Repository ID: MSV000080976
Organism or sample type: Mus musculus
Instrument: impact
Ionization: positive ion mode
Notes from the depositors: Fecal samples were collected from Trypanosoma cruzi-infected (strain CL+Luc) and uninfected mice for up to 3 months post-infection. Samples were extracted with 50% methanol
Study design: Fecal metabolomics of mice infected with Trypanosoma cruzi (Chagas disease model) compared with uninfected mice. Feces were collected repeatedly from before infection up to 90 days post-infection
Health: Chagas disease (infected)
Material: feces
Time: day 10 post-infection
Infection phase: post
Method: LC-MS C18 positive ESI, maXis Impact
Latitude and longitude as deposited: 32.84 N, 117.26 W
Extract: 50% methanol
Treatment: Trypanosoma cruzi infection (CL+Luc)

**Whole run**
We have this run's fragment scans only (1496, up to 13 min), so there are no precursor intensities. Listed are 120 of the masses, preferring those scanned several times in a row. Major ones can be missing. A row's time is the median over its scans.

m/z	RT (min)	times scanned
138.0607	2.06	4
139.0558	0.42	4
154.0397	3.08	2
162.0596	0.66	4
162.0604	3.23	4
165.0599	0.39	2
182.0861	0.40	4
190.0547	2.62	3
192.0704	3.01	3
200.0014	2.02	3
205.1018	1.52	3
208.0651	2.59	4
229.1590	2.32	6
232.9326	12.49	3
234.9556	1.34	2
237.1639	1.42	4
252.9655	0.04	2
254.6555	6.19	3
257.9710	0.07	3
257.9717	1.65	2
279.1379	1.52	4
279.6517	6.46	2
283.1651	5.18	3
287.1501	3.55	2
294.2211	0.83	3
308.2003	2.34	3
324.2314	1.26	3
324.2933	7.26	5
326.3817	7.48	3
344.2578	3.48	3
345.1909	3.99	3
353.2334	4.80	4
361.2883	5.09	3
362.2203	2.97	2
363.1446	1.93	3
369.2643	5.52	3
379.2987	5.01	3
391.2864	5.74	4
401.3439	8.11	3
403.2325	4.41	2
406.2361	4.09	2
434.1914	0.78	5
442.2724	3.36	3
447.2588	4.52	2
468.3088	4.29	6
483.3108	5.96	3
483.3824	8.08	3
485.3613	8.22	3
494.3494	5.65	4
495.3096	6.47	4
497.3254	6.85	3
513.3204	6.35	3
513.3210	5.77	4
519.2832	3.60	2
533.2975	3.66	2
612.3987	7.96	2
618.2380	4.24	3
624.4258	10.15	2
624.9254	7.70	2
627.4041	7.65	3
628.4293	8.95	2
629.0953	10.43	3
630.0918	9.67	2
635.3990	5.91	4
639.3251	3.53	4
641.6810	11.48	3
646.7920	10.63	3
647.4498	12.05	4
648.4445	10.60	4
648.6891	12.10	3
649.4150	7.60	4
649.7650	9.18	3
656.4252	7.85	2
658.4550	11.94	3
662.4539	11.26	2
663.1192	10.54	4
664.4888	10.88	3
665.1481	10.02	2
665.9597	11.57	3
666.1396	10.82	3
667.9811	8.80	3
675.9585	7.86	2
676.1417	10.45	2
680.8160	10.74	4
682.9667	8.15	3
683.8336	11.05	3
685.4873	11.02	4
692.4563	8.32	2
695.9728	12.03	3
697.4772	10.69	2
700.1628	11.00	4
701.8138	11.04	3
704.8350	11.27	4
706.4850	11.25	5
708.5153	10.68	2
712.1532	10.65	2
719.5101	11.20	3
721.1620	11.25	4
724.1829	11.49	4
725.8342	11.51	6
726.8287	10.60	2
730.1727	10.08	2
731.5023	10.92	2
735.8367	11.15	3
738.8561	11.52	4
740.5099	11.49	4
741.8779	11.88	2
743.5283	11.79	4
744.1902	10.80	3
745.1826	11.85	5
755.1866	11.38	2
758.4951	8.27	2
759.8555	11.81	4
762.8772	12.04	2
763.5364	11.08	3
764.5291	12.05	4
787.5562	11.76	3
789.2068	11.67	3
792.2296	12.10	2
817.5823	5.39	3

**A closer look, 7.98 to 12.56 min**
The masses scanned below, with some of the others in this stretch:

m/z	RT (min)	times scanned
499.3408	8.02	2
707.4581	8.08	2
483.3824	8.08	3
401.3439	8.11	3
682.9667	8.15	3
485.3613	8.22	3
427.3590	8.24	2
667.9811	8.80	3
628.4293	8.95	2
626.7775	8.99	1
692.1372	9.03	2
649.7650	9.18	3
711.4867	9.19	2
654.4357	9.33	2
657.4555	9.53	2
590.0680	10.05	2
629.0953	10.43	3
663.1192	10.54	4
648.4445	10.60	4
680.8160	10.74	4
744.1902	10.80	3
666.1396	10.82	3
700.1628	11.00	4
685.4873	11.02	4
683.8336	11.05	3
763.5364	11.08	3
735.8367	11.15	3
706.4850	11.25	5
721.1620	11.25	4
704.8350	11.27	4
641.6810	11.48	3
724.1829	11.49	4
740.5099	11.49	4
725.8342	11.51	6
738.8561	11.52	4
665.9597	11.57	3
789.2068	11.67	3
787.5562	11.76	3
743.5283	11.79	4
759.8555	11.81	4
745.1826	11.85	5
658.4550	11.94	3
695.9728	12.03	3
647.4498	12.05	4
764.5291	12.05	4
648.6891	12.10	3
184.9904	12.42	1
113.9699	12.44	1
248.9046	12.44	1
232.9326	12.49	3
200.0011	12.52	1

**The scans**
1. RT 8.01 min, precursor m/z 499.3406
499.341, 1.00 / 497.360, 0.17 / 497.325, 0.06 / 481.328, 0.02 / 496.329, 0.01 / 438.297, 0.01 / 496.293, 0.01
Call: C29H48NaO5+; most likely C29H48O5 as [M+Na]+. No structure assigned.

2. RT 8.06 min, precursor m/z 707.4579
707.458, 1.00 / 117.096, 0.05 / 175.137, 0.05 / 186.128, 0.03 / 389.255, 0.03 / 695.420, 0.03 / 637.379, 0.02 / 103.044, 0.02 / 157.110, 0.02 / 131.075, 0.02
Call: Ion formula probably C34H68NaO13+. A better scan would help confirm this.

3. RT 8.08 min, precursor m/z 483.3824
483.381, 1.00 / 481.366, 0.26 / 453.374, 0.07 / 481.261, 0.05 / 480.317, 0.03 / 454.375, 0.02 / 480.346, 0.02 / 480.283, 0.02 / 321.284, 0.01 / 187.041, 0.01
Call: Ion formula probably C30H52NaO3+. A better scan would help confirm this.

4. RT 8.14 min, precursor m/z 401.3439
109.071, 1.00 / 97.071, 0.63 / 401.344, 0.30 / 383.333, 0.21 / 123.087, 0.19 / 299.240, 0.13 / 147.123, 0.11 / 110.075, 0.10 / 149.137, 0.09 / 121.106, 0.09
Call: C27H45O2+; most likely C27H44O2 as [M+H]+. No structure assigned. Some main peaks are unassigned, so the spectrum may be mixed.

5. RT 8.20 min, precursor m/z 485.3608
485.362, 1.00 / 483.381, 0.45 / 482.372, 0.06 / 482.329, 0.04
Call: Composition C29H50NaO4+; not identified further. This ion alone may not settle the call.

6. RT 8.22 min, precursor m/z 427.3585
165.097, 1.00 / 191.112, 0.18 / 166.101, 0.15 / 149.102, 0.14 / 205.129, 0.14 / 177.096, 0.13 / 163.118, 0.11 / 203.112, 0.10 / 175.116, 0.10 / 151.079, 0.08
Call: Ion formula probably C29H47O2+. A better scan would help confirm this. Some main peaks are unassigned, so the spectrum may be mixed.

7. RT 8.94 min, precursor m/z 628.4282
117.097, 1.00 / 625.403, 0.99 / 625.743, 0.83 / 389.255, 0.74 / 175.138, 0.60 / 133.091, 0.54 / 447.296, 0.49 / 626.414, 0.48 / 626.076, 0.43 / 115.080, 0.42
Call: Reads as siloxane background ion. A better scan would help confirm this.

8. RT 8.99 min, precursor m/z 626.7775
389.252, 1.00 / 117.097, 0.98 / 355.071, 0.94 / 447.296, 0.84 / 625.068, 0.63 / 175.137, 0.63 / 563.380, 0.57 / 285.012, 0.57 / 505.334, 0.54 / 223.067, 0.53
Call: Reads as siloxane background ion.

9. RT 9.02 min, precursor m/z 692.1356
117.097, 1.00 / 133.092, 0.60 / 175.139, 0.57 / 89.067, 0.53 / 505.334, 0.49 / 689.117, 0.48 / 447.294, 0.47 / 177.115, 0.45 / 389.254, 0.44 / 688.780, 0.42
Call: Formula candidates: C34H25F3N3O8S+, score 0.10.

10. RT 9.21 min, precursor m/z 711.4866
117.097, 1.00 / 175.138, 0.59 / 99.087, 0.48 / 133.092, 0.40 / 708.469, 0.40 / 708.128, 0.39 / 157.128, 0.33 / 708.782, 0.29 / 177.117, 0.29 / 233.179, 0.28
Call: Unknown.

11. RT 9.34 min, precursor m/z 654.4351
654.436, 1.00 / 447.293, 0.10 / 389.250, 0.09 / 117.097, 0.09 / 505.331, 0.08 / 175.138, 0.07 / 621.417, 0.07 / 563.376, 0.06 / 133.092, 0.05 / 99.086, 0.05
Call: Precursor loses C3H9NO2 to 563.376.

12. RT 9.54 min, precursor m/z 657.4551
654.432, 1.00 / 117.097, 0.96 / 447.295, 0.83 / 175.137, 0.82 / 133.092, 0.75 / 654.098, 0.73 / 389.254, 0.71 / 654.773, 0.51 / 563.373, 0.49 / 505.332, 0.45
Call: Ion formula probably C34H66NaO10+. This spectrum alone may not be enough to confirm it. Some main peaks are unassigned, so the spectrum may be mixed.

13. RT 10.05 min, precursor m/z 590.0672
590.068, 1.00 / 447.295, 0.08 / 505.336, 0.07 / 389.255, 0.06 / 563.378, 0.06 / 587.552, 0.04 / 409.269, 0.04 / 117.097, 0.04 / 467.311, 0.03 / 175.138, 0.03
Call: Reads as inorganic or metal-containing ion. A better scan would help confirm this.

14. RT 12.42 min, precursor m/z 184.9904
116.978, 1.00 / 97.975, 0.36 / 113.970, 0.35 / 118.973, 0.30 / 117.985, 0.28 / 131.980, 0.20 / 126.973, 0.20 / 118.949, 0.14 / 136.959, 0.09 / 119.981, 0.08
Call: Reads as inorganic or metal-containing ion.

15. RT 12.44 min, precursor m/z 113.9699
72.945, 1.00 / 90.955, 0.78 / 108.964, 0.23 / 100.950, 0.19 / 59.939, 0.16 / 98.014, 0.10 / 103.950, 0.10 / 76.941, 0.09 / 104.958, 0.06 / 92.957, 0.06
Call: Reads as inorganic or metal-containing ion.

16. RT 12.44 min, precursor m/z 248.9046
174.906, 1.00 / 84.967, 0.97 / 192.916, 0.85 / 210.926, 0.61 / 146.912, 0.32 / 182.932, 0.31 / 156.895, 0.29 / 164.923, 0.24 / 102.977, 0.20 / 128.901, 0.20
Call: Reads as inorganic or metal-containing ion.

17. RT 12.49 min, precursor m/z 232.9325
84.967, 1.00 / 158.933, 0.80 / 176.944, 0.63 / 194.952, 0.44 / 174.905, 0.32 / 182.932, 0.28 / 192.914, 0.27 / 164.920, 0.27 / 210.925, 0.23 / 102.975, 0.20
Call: Reads as inorganic or metal-containing ion.

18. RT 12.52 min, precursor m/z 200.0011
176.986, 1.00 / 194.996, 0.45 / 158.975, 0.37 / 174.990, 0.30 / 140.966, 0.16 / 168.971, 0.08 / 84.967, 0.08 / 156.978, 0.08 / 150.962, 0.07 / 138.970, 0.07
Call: Reads as inorganic or metal-containing ion.

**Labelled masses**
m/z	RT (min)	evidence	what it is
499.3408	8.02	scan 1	probably C29H48O5 [M+Na]+
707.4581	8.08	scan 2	tentatively C34H68NaO13+, in a PEG-type series, so probably a contaminant
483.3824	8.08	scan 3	tentatively C30H52NaO3+
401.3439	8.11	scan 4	probably C27H44O2 [M+H]+ (the spectrum may be mixed)
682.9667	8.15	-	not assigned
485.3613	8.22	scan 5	probably C29H50NaO4+
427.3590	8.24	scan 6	tentatively C29H47O2+ (the spectrum may be mixed)
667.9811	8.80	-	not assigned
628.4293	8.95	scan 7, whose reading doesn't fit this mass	not assigned
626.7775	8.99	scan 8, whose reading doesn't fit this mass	not assigned
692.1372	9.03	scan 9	not assigned
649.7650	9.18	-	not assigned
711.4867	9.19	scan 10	not assigned
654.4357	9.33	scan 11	not assigned
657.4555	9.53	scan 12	tentatively C34H66NaO10+ (the spectrum may be mixed), in a PEG-type series, so probably a contaminant
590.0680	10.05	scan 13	probably an inorganic or metal-containing ion
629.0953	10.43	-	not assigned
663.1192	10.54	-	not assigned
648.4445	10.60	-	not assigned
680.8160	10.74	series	probably an ethoxylated polymer, in a series 44.026 Da apart in neutral mass
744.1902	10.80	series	probably an ethoxylated polymer, in a series 44.026 Da apart in neutral mass
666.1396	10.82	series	probably an ethoxylated polymer, in a series 44.026 Da apart in neutral mass
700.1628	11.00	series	probably an ethoxylated polymer, in a series 44.026 Da apart in neutral mass
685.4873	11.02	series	probably an ethoxylated polymer, in a series 44.026 Da apart in neutral mass
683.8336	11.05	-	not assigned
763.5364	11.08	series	probably an ethoxylated polymer, in a series 44.026 Da apart in neutral mass
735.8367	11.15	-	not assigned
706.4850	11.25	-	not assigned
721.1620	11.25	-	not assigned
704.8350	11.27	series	probably an ethoxylated polymer, in a series 44.026 Da apart in neutral mass
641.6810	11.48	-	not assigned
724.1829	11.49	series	probably an ethoxylated polymer, in a series 44.026 Da apart in neutral mass
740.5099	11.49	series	probably an ethoxylated polymer, in a series 44.026 Da apart in neutral mass
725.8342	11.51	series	probably an ethoxylated polymer, in a series 44.026 Da apart in neutral mass
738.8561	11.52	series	probably an ethoxylated polymer, in a series 44.026 Da apart in neutral mass
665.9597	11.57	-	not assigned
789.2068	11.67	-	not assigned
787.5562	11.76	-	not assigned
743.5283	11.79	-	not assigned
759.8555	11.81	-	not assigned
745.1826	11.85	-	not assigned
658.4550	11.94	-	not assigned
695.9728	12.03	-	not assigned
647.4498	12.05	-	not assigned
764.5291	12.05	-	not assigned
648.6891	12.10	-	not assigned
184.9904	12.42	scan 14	probably an inorganic or metal-containing ion
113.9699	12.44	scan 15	probably an inorganic or metal-containing ion
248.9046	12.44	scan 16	probably an inorganic or metal-containing ion
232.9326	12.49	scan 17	probably an inorganic or metal-containing ion
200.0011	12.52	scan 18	probably an inorganic or metal-containing ion